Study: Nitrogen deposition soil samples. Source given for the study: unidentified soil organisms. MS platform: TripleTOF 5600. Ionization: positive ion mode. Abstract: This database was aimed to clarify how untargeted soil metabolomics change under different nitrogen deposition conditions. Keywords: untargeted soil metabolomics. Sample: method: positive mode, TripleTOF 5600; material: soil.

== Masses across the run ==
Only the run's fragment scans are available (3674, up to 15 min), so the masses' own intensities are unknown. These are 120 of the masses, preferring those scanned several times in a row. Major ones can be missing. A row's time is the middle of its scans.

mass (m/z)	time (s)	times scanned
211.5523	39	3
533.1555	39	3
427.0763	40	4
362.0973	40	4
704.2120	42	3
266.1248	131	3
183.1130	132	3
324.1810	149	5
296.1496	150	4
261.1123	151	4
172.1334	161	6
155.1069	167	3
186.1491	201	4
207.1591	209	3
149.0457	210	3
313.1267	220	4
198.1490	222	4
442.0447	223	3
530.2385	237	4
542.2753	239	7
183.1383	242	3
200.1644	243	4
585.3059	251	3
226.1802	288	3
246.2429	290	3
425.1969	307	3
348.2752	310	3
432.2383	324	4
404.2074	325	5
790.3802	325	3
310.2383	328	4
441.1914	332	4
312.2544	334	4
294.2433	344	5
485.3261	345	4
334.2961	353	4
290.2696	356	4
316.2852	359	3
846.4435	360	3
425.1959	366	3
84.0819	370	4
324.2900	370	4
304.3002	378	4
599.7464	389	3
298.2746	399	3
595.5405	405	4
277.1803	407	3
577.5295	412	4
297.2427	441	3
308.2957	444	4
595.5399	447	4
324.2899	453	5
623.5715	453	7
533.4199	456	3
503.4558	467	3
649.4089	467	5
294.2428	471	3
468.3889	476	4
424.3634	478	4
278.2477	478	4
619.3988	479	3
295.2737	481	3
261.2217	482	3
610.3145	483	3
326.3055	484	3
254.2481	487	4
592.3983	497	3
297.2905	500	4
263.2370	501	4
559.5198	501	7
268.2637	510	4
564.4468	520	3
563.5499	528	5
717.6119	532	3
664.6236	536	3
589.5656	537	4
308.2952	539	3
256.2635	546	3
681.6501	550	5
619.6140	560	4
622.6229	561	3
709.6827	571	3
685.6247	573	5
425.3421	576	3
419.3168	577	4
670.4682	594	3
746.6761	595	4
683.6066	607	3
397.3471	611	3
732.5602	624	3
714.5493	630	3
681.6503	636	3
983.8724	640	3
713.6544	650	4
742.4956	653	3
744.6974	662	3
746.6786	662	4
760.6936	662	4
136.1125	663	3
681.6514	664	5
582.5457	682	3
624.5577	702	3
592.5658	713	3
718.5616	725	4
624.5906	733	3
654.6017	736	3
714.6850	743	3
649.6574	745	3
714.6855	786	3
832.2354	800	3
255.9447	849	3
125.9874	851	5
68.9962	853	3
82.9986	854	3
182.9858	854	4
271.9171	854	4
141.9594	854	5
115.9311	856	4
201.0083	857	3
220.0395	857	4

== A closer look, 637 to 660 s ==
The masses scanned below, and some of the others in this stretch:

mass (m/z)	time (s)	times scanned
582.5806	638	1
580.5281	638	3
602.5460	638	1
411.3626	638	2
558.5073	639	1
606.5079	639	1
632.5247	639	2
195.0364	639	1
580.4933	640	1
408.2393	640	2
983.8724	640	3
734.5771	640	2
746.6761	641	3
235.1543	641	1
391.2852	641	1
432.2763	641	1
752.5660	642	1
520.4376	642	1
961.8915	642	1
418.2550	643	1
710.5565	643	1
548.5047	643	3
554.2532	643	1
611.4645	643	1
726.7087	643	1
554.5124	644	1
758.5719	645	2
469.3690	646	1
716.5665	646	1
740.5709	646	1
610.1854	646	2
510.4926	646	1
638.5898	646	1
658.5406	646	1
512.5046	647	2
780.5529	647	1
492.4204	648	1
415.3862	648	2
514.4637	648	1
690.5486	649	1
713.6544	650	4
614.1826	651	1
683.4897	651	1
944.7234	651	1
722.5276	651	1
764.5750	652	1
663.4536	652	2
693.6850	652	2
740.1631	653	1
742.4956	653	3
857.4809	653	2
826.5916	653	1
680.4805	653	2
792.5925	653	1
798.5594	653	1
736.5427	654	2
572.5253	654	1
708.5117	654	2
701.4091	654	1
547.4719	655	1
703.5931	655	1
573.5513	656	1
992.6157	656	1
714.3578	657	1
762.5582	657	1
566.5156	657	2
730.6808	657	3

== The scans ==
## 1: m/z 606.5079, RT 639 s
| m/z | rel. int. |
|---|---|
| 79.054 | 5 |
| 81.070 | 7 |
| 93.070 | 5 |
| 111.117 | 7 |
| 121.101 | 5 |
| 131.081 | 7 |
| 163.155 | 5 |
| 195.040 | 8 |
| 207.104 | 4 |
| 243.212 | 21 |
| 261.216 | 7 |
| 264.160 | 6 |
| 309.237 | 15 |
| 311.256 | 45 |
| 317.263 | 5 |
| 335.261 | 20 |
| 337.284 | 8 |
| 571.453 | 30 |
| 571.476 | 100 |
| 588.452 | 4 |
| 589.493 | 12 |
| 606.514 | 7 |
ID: The fragments point to diacylglycerol: DG 16:1_18:3, C37H64O5, [M+NH4]+. Chain lengths come from the fragments; sn-positions and double-bond positions are open.
Peak assignments: 79.054 = C6H7+; 81.070 = C6H9+; 93.070 = C7H9+; 111.117 = C8H15+; 121.101 = C9H13+; 243.212 = C18H27+; 264.160 = C15H22NO3+; 311.256 = C19H35O3+; 335.261 = C21H35O3+; 571.476 = C37H63O4+; 606.514 = precursor

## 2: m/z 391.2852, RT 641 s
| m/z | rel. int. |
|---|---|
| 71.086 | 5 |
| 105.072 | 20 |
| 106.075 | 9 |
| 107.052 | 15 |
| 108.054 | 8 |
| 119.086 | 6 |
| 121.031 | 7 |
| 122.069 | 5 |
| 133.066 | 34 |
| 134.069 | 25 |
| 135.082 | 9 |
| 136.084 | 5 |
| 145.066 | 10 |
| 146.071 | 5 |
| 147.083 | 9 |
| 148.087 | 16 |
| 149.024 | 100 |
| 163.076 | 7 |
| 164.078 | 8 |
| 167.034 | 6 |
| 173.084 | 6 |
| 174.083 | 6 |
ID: C24H39O4+; most likely C24H38O4 as [M+H]+. No structure assigned. (p = 0.89). Likely class: Benzene and substituted derivatives.
Peak assignments: 71.086 = C5H11+; 105.072 = C8H9+; 119.086 = C9H11+; 133.066 = C9H9O+; 135.082 = C9H11O+; 145.066 = C10H9O+; 149.024 = C8H5O3+; 163.076 = C10H11O2+; 167.034 = C8H7O4+

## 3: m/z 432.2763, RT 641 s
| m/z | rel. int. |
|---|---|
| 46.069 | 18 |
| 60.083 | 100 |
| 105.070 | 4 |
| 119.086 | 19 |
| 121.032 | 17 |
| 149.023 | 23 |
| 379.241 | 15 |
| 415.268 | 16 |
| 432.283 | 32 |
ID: The ion is C25H38NO5+. Another ion of the same compound would help confirm this. Much of the strong signal is not assigned to this ion.

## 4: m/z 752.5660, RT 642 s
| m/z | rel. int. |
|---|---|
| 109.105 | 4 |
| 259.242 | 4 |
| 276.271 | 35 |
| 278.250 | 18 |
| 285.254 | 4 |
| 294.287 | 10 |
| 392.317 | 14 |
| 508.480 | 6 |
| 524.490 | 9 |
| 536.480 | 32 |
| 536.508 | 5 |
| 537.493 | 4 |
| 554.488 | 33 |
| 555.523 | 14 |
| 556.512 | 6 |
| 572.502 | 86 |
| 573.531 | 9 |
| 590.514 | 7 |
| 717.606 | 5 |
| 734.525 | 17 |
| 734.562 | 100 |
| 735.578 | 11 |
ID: Best ion formula, uncertain: C43H78NO9+. A better scan would help confirm this. (p = 0.78).
Peak assignments: 276.271 = C19H34N+; 278.250 = C18H32NO+; 392.317 = C24H42NO3+; 536.508 = C34H66NO3+; 556.512 = C37H66NO2+; 572.502 = C37H66NO3+; 590.514 = C37H68NO4+; 734.562 = C43H76NO8+

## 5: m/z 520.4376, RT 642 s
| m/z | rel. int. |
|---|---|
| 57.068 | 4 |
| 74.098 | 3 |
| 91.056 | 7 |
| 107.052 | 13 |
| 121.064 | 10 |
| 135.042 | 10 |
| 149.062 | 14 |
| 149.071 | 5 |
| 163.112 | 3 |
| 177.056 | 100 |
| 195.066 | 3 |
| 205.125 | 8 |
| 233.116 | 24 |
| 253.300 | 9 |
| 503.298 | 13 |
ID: C32H58NO4+; most likely C32H54O4 as [M+NH4]+. No structure assigned. (p = 0.92).
Peak assignments: 91.056 = C7H7+; 121.064 = C8H9O+; 177.056 = C10H9O3+; 205.125 = C13H17O2+; 233.116 = C14H17O3+

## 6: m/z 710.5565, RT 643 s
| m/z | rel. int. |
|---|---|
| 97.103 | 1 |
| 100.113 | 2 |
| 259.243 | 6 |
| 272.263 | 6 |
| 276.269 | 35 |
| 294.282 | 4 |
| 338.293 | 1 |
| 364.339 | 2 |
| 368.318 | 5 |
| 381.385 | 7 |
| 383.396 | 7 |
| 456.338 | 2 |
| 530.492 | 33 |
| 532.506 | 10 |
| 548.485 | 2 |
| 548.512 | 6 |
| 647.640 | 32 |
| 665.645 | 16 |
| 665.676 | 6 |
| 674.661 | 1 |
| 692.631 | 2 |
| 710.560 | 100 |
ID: The ion is C41H76NO8+. (p = 0.94). Likely class: Sphingolipids.
Peak assignments: 100.113 = C6H14N+; 259.243 = C19H31+; 276.269 = C19H34N+; 294.282 = C19H36NO+; 368.318 = C22H42NO3+; 532.506 = C35H66NO2+; 710.560 = precursor

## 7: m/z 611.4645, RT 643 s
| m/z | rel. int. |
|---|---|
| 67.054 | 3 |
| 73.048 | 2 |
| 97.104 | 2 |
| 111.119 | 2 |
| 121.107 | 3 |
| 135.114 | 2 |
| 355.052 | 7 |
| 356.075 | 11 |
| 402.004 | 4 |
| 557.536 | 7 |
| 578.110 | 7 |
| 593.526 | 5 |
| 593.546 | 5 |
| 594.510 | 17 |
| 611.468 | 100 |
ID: Comes out with scan 1, and together they fit one molecule, C37H64O5, as [M+NH4]+ there and [M+Na]+ here. That would make the ion C37H64NaO5+.

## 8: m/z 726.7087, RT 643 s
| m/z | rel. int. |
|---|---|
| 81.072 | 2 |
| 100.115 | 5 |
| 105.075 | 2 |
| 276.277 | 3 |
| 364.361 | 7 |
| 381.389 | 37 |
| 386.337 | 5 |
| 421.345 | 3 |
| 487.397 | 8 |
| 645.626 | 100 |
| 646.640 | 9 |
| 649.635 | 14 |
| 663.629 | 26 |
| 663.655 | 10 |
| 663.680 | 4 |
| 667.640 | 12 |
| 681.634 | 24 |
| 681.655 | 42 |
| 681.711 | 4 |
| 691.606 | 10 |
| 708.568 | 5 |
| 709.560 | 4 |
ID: Losses from the precursor: C2H7N to 681.655, C3H9N to 667.640.

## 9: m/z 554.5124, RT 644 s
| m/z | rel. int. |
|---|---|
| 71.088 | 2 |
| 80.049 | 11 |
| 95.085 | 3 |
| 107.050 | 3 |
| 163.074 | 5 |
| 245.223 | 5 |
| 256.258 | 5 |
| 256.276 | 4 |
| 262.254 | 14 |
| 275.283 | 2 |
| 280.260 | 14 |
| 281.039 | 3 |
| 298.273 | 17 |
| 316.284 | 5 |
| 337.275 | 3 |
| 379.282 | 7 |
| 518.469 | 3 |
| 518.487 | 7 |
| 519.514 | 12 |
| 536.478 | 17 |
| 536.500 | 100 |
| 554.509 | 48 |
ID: Best ion formula, uncertain: C34H68NO4+. (p = 0.86).
Peak assignments: 80.049 = C5H6N+; 163.074 = C10H11O2+; 262.254 = C18H32N+; 298.273 = C18H36NO2+; 316.284 = C18H38NO3+; 536.500 = C34H66NO3+

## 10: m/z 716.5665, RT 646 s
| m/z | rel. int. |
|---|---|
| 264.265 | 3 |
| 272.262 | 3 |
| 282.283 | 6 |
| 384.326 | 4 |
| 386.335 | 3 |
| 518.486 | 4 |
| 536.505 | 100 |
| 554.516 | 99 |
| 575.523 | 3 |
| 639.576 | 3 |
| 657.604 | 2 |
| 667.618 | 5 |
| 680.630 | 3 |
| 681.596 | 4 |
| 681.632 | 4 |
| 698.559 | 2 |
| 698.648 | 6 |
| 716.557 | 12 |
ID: Probably HexCer 34:0;O4, C40H79NO10, as [M+H-H2O]+. (p = 0.90).
Peak assignments: 384.326 = C26H42NO+; 536.505 = C34H66NO3+; 554.516 = C34H68NO4+

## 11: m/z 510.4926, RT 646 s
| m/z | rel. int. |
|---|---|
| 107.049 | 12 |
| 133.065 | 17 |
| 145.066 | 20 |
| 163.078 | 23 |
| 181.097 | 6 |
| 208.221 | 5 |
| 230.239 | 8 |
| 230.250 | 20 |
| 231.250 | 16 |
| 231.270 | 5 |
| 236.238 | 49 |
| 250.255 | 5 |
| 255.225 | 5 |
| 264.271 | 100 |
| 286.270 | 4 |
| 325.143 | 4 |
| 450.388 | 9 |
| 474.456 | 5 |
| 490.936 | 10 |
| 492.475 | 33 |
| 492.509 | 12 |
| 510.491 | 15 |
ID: C32H64NO3+; most likely C32H63NO3 as [M+H]+. No structure assigned. (p = 0.89). Likely class: Sphingolipids. A better scan would help confirm this.
Peak assignments: 107.049 = C7H7O+; 133.065 = C9H9O+; 230.250 = C14H32NO+; 236.238 = C16H30N+; 250.255 = C17H32N+; 264.271 = C18H34N+; 492.475 = C32H62NO2+; 510.491 = precursor

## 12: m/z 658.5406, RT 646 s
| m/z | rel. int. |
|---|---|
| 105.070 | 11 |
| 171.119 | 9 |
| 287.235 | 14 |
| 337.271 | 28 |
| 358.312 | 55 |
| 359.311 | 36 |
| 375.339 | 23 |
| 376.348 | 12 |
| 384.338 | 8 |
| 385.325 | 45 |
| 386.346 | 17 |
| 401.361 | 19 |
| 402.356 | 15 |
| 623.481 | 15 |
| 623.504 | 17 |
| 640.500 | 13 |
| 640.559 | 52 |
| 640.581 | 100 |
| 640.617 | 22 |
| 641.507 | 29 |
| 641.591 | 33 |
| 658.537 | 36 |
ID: Best ion formula, uncertain: C41H72NO5+.

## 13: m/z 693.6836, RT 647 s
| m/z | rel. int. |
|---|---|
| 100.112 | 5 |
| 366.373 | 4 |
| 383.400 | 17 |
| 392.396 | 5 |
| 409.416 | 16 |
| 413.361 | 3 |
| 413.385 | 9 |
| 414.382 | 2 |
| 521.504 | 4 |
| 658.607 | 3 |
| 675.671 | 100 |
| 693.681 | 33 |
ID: C44H89N2O3+; most likely C44H88N2O3 as [M+H]+. No structure assigned.

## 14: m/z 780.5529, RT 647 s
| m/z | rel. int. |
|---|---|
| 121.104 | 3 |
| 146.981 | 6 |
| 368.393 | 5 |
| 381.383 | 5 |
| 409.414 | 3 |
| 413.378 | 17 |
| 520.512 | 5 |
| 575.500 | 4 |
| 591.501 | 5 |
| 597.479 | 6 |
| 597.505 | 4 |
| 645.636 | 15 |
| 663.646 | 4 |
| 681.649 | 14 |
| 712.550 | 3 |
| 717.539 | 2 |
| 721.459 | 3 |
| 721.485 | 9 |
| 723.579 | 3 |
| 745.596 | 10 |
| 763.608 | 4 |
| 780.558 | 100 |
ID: Best ion formula, uncertain: C42H80NNaO8P+.

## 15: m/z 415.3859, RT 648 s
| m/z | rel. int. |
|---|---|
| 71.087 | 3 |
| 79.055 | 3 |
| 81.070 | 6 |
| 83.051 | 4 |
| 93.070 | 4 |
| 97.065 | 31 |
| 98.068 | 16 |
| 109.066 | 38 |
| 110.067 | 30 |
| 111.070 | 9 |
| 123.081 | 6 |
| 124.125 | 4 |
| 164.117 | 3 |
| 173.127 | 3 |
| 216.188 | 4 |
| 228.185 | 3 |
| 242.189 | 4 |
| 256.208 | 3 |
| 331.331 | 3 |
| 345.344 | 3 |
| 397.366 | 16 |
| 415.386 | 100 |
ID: Fragments with one fitting formula: 93.070 C7H9+, 83.051 C5H7O+, 79.055 C6H7+, 71.087 C5H11+.

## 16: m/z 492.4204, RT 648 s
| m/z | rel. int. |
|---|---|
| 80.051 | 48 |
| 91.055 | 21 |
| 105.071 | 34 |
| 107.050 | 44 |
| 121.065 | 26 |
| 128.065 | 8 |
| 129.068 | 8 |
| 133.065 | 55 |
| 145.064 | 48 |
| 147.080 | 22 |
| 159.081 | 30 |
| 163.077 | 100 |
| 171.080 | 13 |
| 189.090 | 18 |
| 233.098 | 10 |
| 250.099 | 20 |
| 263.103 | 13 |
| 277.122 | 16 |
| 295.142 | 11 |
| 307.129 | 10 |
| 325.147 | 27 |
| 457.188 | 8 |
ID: Tentative formulas, best first: C27H59NO4P+ 0.71. The first would be C27H58NO4P as [M+H]+. Assuming C27H59NO4P+: assigned product ions: 147.080 C10H11O+, 133.065 C9H9O+, 121.065 C8H9O+, 107.050 C7H7O+, 105.071 C8H9+, 91.055 C7H7+, 80.051 C5H6N+.

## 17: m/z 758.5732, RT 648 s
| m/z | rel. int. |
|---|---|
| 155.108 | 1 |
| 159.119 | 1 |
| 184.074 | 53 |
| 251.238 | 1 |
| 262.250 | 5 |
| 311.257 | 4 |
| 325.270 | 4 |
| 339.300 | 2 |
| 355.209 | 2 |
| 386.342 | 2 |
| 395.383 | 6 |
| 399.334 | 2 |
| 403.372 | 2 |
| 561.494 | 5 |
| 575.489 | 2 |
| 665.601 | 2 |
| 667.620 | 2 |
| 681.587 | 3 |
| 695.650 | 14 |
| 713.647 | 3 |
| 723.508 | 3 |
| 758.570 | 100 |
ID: Level 3: PC 34:2 | C42H80NO8P | [M+H]+. Sum composition; the individual chains are not resolved.
Peak assignments: 184.074 = C5H15NO4P+; 311.257 = C19H35O3+; 386.342 = C26H44NO+; 561.494 = C36H65O4+; 758.570 = precursor

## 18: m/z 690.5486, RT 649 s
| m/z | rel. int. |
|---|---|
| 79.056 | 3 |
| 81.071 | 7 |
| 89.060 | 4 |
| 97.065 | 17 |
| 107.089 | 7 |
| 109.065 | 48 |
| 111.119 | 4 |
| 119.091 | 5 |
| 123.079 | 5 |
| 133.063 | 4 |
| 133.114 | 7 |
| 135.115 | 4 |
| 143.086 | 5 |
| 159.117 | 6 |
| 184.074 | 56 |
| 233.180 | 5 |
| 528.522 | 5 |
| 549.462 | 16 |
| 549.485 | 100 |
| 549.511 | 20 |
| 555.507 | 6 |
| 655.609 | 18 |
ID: Fragments with one fitting formula: 159.117 C12H15+, 81.071 C6H9+. Tentative formulas, best first: C38H77NO7P+ 0.18.

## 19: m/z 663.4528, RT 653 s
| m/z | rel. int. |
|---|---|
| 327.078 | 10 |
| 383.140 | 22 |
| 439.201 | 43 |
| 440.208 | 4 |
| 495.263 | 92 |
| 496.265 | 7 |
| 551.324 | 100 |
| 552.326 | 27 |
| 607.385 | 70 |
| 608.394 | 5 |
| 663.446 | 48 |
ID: The ion is C42H64O4P+.

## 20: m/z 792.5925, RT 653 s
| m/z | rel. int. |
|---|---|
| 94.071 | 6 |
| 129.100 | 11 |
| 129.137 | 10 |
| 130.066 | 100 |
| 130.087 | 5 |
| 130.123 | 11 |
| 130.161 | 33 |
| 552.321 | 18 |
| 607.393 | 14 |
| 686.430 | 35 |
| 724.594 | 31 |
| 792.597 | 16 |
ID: Fragments with one fitting formula: 130.161 C8H20N+, 130.066 C9H8N+.

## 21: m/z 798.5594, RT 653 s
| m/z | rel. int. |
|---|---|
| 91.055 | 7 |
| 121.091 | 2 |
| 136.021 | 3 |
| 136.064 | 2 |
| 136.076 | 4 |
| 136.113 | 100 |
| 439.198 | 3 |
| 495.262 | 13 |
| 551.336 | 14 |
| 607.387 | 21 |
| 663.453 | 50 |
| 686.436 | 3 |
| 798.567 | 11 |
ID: Fragments with one fitting formula: 136.113 C9H14N+, 91.055 C7H7+.

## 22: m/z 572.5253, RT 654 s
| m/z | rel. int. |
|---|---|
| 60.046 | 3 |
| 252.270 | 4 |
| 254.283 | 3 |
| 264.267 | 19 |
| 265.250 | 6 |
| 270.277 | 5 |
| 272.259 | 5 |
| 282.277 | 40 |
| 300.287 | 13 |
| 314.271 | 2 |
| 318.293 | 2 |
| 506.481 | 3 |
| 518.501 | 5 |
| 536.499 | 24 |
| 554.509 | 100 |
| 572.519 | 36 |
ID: Best ion formula, uncertain: C34H70NO5+. Another ion of the same compound would help confirm this.

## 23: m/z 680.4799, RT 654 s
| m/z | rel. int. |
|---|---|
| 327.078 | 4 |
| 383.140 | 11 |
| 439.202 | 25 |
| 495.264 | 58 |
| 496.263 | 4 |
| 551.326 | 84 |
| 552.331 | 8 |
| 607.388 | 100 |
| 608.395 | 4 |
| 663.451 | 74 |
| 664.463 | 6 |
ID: Likely Tris(2,4-di-tert-butylphenyl)phosphate, CC(C)(C)c1ccc(OP(=O)(Oc2ccc(C(C)(C)C)cc2C(C)(C)C)Oc2ccc(C(C)(C)C)cc2C(C)(C)C)c(C(C)(C)C)c1 (C42H63O4P, [M+NH4]+). (p = 0.72). Likely class: Organic phosphoric acids and derivatives.
Peak assignments: 383.140 = C22H24O4P+; 439.202 = C26H32O4P+; 495.264 = C30H40O4P+; 551.326 = C34H48O4P+; 607.388 = C38H56O4P+; 663.451 = C42H64O4P+
Candidates for C42H63O4P [M+NH4]+, with the chance of each: Tris(2,4-di-tert-butylphenyl)phosphate, CC(C)(C)c1ccc(OP(=O)(Oc2ccc(C(C)(C)C)cc2C(C)(C)C)Oc2ccc(C(C)(C)C)cc2C(C)(C)C)c(C(C)(C)C)c1 (0.72); tris(3,5-ditert-butylphenyl) phosphate, CC(C)(C)c1cc(OP(=O)(Oc2cc(C(C)(C)C)cc(C(C)(C)C)c2)Oc2cc(C(C)(C)C)cc(C(C)(C)C)c2)cc(C(C)(C)C)c1 (0.04); not listed (0.24)

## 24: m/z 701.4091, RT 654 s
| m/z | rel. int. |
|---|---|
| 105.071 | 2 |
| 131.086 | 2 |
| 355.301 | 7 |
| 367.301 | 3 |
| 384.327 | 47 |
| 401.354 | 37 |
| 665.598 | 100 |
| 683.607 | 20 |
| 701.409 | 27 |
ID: Comes out with scan 23, and the two masses fit one molecule, C42H63O4P, as [M+NH4]+ there and [M+K]+ here. That would make the ion C42H63KO4P+.

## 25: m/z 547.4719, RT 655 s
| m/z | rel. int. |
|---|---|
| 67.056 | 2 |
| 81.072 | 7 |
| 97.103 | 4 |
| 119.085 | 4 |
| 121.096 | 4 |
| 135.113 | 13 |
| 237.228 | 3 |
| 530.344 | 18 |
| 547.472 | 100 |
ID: Best ion formula, uncertain: C35H63O4+. Another ion of the same compound would help confirm this.

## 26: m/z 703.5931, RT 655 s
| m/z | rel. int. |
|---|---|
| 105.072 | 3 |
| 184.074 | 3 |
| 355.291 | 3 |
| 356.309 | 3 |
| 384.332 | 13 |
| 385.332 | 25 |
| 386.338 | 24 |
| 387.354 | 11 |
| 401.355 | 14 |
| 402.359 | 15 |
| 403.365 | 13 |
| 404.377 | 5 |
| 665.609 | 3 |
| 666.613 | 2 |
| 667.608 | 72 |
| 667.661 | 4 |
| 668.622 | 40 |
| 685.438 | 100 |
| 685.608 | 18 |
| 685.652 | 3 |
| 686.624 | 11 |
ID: Best ion formula, uncertain: C42H80NaO6+. Another ion of the same compound would help confirm this. Much of the strong signal is not assigned to this ion.

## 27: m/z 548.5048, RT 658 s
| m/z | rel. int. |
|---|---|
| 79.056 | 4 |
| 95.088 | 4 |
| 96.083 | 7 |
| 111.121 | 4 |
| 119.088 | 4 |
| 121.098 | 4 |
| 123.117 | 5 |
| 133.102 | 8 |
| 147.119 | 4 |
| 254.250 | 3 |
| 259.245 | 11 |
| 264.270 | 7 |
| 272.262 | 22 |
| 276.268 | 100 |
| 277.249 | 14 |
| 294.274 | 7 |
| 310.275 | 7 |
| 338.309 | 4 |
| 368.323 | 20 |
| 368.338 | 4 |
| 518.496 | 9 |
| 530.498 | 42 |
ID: The ion is C35H66NO3+. (p = 1.00).
Peak assignments: 123.117 = C9H15+; 133.102 = C10H13+; 259.245 = C19H31+; 264.270 = C18H34N+; 272.262 = C16H34NO2+; 276.268 = C19H34N+; 310.275 = C19H36NO2+; 518.496 = C34H64NO2+; 530.498 = C35H64NO2+

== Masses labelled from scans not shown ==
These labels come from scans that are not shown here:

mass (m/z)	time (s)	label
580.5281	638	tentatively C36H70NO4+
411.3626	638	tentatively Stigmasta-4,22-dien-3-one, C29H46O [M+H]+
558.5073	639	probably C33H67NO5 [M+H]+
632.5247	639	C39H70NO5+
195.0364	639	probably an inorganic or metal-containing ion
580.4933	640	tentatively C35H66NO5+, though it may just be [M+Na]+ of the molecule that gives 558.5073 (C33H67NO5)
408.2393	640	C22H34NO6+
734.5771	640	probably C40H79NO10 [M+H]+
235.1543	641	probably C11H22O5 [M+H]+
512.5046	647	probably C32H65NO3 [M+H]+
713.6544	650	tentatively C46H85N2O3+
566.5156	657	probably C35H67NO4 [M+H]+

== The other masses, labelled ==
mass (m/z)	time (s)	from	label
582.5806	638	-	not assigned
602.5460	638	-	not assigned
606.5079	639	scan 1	DG 16:1_18:3, C37H64O5 [M+NH4]+
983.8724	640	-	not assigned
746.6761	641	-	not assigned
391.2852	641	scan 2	probably C24H38O4 [M+H]+
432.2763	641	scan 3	probably C25H38NO5+ (the spectrum may be mixed)
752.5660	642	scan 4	tentatively C43H78NO9+
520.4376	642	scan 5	probably C32H54O4 [M+NH4]+
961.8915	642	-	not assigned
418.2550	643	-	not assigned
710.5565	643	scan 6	C41H76NO8+
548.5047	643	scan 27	C35H66NO3+
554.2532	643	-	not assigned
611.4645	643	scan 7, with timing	probably [M+Na]+ of the molecule that gives 606.5079 (DG 16:1_18:3)
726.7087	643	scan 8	not assigned
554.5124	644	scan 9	tentatively C34H68NO4+
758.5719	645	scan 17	PC 34:2, C42H80NO8P [M+H]+
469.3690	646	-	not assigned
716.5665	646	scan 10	likely HexCer 34:0;O4, C40H79NO10 [M+H-H2O]+
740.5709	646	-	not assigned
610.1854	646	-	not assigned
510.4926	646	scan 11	probably C32H63NO3 [M+H]+
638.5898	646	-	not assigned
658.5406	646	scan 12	tentatively C41H72NO5+
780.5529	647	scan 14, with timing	probably [M+Na]+ of the molecule that gives 758.5719 (PC 34:2)
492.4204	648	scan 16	not assigned
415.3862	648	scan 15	not assigned
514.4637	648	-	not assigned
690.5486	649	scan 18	not assigned
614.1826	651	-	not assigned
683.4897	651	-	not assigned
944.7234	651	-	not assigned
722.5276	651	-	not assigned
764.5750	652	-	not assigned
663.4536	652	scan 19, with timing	probably [M+H]+ of the molecule that gives 680.4805 (likely Tris(2,4-di-tert-butylphenyl)phosphate), usually a lab contaminant
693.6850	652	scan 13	probably C44H88N2O3 [M+H]+
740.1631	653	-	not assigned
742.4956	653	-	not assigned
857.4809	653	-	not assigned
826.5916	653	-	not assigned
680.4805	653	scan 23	likely Tris(2,4-di-tert-butylphenyl)phosphate, C42H63O4P [M+NH4]+, usually a lab contaminant
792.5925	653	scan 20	not assigned
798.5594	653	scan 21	not assigned
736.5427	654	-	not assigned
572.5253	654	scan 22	tentatively C34H70NO5+
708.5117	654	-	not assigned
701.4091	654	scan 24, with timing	probably [M+K]+ of the molecule that gives 680.4805 (likely Tris(2,4-di-tert-butylphenyl)phosphate), usually a lab contaminant
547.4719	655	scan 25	tentatively C35H63O4+
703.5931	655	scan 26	tentatively C42H80NaO6+ (the spectrum may be mixed)
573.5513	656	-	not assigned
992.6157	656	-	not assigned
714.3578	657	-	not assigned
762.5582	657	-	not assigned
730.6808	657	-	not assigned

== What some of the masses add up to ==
- At 639 s, 2 masses probably come from one molecule, DG 16:1_18:3 (C37H64O5): 606.5079 [M+NH4]+ and 611.4645 [M+Na]+.
- At 645 s, 2 masses probably come from one molecule, PC 34:2 (C42H80NO8P): 758.5719 [M+H]+ and 780.5529 [M+Na]+.
- At 653 s, 3 masses probably come from one molecule, likely Tris(2,4-di-tert-butylphenyl)phosphate (C42H63O4P), usually a lab contaminant: 680.4805 [M+NH4]+, 663.4536 [M+H]+ and 701.4091 [M+K]+.